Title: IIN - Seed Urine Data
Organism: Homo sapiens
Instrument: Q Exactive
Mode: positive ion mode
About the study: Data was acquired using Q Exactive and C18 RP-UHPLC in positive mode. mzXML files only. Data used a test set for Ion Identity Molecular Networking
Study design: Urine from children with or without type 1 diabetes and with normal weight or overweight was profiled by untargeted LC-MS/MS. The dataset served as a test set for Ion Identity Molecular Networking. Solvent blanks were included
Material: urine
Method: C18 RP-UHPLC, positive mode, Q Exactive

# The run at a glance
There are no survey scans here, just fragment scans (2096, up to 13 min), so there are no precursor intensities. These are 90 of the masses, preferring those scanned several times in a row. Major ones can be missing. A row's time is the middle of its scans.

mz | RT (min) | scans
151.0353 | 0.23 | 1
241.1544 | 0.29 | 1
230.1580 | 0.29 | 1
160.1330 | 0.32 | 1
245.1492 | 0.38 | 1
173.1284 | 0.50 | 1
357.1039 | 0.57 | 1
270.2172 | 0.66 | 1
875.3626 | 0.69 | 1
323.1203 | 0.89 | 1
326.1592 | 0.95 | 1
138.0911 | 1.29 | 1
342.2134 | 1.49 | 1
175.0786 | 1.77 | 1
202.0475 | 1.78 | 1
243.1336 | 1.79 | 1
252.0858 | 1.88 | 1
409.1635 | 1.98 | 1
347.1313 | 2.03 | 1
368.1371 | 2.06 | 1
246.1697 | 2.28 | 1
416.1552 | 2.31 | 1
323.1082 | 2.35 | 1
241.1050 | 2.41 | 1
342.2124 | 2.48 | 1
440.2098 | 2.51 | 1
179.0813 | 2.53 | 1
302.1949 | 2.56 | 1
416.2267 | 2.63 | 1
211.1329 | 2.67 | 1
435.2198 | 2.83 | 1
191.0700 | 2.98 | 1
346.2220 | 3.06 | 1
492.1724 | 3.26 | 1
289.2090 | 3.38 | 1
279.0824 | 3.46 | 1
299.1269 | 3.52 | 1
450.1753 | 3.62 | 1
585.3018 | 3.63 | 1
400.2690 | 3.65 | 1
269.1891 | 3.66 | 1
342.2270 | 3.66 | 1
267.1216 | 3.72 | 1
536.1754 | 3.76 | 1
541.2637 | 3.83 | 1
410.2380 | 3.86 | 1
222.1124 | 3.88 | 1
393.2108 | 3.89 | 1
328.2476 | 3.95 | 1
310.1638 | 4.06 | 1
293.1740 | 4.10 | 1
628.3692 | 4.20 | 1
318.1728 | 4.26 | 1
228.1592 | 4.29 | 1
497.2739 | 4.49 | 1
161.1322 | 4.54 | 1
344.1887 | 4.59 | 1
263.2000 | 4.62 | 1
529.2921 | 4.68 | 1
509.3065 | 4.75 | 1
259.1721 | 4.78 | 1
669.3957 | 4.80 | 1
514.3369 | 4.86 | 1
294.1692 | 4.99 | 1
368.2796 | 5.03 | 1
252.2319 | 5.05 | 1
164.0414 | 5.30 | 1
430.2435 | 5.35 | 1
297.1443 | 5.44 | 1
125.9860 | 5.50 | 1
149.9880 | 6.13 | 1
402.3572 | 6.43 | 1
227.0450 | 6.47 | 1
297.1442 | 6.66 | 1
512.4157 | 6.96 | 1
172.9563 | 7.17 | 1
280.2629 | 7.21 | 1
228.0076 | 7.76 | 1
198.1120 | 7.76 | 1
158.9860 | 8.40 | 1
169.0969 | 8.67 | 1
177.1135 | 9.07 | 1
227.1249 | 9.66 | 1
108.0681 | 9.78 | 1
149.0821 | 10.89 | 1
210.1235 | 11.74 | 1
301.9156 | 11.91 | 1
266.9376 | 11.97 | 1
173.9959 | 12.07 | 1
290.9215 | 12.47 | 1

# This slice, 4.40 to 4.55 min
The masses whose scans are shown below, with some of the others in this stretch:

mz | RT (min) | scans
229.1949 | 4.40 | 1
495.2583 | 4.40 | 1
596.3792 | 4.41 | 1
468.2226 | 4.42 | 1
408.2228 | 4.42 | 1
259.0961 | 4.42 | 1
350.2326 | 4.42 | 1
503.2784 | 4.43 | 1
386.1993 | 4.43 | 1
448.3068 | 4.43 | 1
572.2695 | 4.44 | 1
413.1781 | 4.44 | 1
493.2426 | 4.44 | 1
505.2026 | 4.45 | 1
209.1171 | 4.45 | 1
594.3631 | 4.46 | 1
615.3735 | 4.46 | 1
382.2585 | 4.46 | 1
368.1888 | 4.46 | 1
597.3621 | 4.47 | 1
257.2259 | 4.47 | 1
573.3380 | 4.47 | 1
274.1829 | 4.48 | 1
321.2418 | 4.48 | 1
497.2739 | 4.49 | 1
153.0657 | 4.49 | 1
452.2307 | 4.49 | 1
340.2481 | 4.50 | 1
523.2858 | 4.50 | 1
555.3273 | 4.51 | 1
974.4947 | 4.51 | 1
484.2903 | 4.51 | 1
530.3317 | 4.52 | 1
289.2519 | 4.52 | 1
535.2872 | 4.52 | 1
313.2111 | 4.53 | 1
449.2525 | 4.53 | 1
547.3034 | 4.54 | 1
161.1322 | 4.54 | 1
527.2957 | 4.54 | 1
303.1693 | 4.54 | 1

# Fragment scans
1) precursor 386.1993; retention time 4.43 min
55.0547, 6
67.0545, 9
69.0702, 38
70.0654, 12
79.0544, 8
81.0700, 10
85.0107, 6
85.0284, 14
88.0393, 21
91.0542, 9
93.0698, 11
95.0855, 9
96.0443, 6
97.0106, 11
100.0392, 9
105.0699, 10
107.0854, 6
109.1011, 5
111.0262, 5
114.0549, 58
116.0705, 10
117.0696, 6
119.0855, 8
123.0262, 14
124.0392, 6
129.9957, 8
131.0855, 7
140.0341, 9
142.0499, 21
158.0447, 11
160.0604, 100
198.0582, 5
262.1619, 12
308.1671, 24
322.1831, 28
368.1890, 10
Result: Neutral losses: CH2O2 + H2O to 322.1831. Tentative composition C19H32NO5S+.

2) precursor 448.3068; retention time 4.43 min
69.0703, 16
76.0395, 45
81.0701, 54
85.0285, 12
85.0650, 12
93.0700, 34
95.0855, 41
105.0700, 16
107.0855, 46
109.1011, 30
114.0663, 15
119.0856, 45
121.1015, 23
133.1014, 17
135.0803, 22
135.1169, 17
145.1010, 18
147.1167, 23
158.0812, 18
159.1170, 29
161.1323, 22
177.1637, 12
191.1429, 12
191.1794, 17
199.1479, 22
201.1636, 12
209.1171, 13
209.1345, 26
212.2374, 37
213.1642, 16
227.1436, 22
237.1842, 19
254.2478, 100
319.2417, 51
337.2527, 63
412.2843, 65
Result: Tentative composition C26H42NO5+. A better scan would help confirm this.

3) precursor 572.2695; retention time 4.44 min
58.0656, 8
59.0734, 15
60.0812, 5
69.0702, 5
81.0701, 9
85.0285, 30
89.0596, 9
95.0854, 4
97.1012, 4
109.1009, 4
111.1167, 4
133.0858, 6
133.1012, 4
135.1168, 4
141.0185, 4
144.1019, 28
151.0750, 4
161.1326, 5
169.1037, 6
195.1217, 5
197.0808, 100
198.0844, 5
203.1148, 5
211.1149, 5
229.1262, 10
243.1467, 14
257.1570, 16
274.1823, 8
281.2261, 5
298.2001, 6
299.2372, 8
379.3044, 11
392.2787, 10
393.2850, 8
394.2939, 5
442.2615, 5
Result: Tentative composition C27H42NO12+.

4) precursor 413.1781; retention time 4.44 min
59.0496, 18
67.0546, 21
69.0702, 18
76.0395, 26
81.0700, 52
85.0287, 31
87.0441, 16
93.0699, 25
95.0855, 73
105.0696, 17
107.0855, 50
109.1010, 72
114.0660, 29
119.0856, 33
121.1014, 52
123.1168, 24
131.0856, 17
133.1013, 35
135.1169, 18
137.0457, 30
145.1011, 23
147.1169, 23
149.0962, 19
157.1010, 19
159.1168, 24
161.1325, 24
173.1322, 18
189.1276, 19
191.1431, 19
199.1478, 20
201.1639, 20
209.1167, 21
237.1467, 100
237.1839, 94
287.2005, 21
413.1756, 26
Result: Neutral losses: C6H8O6 to 237.1467. C18H30NaO9+; most likely C18H30O9 as [M+Na]+. No structure assigned. Another ion of the same compound would help confirm this.

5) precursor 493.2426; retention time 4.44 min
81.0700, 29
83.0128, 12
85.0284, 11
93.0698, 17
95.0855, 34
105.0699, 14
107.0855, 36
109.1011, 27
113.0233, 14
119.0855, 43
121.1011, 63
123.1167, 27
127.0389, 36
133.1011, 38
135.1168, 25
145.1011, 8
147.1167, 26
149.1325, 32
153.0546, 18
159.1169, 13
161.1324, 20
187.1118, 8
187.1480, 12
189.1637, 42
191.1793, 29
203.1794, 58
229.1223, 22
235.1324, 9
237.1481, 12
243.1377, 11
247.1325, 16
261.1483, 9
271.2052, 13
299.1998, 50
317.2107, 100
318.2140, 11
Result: Neutral losses: C6H8O6 to 317.2107. Tentative composition C26H37O9+.

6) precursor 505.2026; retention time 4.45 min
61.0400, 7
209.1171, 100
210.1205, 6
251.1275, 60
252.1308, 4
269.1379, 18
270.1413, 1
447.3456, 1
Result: Tentative composition C24H34NaO10+. A better scan would help confirm this.

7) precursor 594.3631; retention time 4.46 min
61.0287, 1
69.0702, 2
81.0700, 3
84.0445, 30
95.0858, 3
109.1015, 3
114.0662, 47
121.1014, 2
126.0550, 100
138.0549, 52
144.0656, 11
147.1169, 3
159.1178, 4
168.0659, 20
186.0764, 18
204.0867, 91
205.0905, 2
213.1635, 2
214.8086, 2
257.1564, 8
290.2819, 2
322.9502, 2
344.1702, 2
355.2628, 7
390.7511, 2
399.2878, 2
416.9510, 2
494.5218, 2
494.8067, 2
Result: [M+H]+ of C32H51NO9; a weak lead is CC(=O)NC1C(OC2C=C3CC(O)CCC3(C)C3CCC4(C)C(C(C)CCC(=O)O)CCC4C23)OC(CO)C(O)C1O or something close to it. Likely class: Steroids and steroid derivatives.
Candidates, with the chance of each: CC(=O)NC1C(OC2C=C3CC(O)CCC3(C)C3CCC4(C)C(C(C)CCC(=O)O)CCC4C23)OC(CO)C(O)C1O as [M+H]+ (34%) | CC(=O)NC1C(OC2CCC3(C)C(C2)C(O)C(O)C2C4CCC(C(C)CCC(=O)O)C4(C)CCC23)OC(CO)C(O)C1O as [M+H-H2O]+ (8%) | something else (58%)

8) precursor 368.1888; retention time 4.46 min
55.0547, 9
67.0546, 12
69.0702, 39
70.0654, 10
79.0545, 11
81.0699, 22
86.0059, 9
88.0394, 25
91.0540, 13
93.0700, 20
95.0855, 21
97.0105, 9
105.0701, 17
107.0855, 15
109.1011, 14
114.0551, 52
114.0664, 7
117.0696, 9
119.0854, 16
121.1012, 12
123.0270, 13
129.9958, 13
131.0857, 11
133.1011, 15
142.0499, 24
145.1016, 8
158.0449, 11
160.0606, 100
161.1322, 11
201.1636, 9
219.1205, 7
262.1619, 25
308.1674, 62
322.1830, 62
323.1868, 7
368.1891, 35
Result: C19H30NO4S+; most likely C19H29NO4S as [M+H]+. No structure assigned.

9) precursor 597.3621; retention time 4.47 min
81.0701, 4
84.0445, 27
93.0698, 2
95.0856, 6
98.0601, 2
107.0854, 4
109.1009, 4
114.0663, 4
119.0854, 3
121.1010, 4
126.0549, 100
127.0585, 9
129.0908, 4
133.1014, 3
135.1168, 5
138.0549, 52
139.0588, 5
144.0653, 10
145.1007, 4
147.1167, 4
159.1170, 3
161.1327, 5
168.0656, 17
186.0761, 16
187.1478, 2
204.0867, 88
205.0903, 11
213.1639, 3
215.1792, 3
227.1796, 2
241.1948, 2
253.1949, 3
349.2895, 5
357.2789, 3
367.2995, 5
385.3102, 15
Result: The ion is C32H53O10+. A better scan would help confirm this. Much of the strong signal is not assigned to this ion.

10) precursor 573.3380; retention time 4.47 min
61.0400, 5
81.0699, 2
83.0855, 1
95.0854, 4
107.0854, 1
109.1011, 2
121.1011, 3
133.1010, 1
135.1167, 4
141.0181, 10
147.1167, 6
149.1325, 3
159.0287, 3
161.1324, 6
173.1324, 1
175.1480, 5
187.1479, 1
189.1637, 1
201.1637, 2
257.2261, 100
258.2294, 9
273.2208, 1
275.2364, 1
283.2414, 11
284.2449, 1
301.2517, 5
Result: By mass alone: 161.1324 C12H17+, 147.1167 C11H15+. Ranked ion formulas (unconfirmed): C28H49N2O10+ 0.51. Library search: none.

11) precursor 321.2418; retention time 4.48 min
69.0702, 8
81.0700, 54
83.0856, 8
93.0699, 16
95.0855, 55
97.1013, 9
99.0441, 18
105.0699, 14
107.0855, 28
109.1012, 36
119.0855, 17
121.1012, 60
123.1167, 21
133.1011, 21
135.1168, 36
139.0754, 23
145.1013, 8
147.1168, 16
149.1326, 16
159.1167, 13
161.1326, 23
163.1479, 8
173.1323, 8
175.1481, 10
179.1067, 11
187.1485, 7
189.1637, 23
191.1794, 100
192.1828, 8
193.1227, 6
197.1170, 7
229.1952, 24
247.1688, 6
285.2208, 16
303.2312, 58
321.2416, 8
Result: C20H33O3+; most likely C20H32O3 as [M+H]+. No structure assigned.

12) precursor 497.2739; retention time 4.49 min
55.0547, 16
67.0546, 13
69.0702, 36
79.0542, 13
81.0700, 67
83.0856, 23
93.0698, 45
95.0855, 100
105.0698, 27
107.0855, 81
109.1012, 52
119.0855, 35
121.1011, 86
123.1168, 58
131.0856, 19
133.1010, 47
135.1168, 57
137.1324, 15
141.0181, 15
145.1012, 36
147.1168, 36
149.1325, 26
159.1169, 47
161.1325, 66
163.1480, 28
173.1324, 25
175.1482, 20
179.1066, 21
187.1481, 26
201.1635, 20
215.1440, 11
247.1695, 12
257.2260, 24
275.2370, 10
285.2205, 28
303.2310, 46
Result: The ion is C26H41O9+.

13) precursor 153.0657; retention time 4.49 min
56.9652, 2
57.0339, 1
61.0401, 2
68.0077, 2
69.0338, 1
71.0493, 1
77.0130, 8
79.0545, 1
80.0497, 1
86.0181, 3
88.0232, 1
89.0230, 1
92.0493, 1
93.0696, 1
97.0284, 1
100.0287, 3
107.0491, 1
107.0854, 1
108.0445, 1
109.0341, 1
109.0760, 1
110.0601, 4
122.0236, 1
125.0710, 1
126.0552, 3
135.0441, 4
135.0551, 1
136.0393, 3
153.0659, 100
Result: Neutral losses: NH3 to 136.0393, HCN to 126.0552, CH5N to 122.0236, HNCO to 110.0601. Likely N1-Methyl-2-pyridone-5-carboxamide, Cn1cc(C(N)=O)ccc1=O (C7H8N2O2, [M+H]+).
Candidates for C7H8N2O2 [M+H]+, with the chance of each: N1-Methyl-2-pyridone-5-carboxamide, Cn1cc(C(N)=O)ccc1=O (85%) | something else (15%)

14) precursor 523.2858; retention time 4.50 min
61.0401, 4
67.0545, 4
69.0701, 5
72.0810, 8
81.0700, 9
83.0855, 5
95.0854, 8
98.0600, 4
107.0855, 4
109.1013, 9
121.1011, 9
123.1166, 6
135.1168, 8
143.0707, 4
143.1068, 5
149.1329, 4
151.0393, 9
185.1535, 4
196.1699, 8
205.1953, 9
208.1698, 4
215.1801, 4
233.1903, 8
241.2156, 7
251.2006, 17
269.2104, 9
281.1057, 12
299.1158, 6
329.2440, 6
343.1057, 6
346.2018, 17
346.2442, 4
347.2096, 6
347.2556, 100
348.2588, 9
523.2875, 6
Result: Neutral losses: C6H8O6 to 347.2556. Tentative composition C23H43N2O11+. A better scan would help confirm this.

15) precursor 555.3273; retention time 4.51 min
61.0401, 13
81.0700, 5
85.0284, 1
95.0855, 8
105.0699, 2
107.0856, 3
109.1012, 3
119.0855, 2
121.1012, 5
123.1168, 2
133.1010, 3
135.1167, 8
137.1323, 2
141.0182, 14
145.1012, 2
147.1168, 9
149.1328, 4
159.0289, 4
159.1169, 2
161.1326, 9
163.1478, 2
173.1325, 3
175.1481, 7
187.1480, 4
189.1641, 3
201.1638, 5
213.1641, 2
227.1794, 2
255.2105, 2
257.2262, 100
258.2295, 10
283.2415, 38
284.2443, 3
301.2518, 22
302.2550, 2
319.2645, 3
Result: By mass alone: 161.1326 C12H17+, 147.1168 C11H15+, 141.0182 C6H5O4+, 135.1167 C10H15+, 95.0855 C7H11+. Ranked ion formulas (unconfirmed): C28H47N2O9+ 0.56. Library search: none.

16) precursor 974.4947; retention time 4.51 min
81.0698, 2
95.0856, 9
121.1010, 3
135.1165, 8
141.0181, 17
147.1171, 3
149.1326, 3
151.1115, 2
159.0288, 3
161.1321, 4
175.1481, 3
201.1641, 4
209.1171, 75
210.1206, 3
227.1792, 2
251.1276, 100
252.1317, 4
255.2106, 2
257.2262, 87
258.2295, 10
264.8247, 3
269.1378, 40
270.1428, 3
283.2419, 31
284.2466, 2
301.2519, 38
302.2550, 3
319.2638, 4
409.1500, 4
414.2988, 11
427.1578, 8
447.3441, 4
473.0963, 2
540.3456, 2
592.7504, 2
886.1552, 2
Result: Tentative composition C47H76NO20+.

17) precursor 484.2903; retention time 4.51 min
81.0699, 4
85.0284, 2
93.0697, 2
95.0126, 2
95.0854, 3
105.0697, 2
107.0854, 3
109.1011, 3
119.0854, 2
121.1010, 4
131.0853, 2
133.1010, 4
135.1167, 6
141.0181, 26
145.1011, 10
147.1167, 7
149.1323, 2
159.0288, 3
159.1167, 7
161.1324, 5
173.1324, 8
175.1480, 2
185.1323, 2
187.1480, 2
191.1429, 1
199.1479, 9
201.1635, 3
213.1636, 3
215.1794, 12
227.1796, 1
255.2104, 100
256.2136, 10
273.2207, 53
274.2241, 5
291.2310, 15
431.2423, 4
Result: [M+NH4]+ of C25H38O8; probably Androsterone glucuronide, CC12CCC3C(CCC4CC(OC5OC(C(=O)O)C(O)C(O)C5O)CCC43C)C1CCC2=O or a near isomer. Likely class: Steroids and steroid derivatives.

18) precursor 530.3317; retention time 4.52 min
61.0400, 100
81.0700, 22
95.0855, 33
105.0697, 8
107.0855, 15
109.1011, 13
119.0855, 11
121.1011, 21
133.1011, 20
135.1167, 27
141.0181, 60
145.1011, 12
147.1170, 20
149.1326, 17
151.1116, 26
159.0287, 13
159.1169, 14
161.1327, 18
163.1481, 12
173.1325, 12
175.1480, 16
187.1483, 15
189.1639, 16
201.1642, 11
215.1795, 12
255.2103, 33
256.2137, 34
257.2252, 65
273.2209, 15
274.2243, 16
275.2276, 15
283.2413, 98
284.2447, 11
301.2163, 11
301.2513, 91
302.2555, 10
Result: Tentative composition C27H48NO9+.
Candidates for C27H44O9 [M+NH4]+, with the chance of each: Pregnanetriol 3a-O-b-glucuronide, CC(O)C1(O)CCC2C3CCC4CC(OC5OC(C(=O)O)C(O)C(O)C5O)CCC4(C)C3CCC21C (12%) | something else (88%)

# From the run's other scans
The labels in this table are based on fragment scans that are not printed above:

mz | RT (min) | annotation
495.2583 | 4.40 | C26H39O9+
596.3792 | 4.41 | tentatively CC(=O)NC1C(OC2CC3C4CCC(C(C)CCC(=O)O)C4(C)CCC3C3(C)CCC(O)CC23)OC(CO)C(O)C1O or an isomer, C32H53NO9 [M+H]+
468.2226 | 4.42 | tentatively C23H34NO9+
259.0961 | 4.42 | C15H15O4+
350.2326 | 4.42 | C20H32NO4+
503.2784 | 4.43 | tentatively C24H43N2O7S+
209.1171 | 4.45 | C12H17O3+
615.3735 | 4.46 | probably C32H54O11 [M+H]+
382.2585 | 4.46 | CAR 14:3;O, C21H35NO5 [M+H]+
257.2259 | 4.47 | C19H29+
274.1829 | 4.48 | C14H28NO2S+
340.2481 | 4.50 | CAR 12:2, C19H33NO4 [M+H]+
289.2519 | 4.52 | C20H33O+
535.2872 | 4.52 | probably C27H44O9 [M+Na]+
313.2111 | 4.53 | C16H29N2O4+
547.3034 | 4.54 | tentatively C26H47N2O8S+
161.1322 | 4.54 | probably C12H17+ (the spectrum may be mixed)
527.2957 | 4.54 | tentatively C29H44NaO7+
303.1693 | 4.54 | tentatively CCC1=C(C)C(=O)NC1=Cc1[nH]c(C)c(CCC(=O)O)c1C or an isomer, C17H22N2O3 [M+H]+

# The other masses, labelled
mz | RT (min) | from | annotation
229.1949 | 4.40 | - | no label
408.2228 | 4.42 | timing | probably [M+NH4]+ of the molecule that gives 413.1781 (C18H30O9)
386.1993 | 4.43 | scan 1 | tentatively C19H32NO5S+
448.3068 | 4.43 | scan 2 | tentatively C26H42NO5+
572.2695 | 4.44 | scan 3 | tentatively C27H42NO12+
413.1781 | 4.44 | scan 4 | probably C18H30O9 [M+Na]+
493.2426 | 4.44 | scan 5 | tentatively C26H37O9+
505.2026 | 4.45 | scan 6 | tentatively C24H34NaO10+
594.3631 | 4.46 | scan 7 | tentatively CC(=O)NC1C(OC2C=C3CC(O)CCC3(C)C3CCC4(C)C(C(C)CCC(=O)O)CCC4C23)OC(CO)C(O)C1O or an isomer, C32H51NO9 [M+H]+
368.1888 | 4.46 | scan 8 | probably C19H29NO4S [M+H]+
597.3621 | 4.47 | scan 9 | probably C32H53O10+ (the spectrum may be mixed)
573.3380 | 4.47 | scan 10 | no label
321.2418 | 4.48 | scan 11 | probably C20H32O3 [M+H]+
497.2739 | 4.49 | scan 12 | C26H41O9+
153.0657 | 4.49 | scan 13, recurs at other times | likely N1-Methyl-2-pyridone-5-carboxamide, C7H8N2O2 [M+H]+ (perhaps background, or a peak's tail)
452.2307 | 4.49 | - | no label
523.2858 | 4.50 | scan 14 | tentatively C23H43N2O11+
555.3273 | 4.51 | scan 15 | no label
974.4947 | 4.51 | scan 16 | tentatively C47H76NO20+
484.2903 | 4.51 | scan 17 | likely Androsterone glucuronide or an isomer, C25H38O8 [M+NH4]+
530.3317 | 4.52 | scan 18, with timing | probably [M+NH4]+ of the molecule that gives 535.2872 (C27H44O9)
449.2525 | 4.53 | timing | probably [M+H-H2O]+ of the molecule that gives 484.2903 (likely Androsterone glucuronide or an isomer)

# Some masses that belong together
- At 4.44 min, 2 masses probably come from one molecule, C18H30O9: 413.1781 [M+Na]+ and 408.2228 [M+NH4]+.
- At 4.51 min, 2 masses probably come from one molecule, likely Androsterone glucuronide or an isomer (C25H38O8): 484.2903 [M+NH4]+ and 449.2525 [M+H-H2O]+.
- At 4.52 min, 2 masses probably come from one molecule, C27H44O9: 535.2872 [M+Na]+ and 530.3317 [M+NH4]+.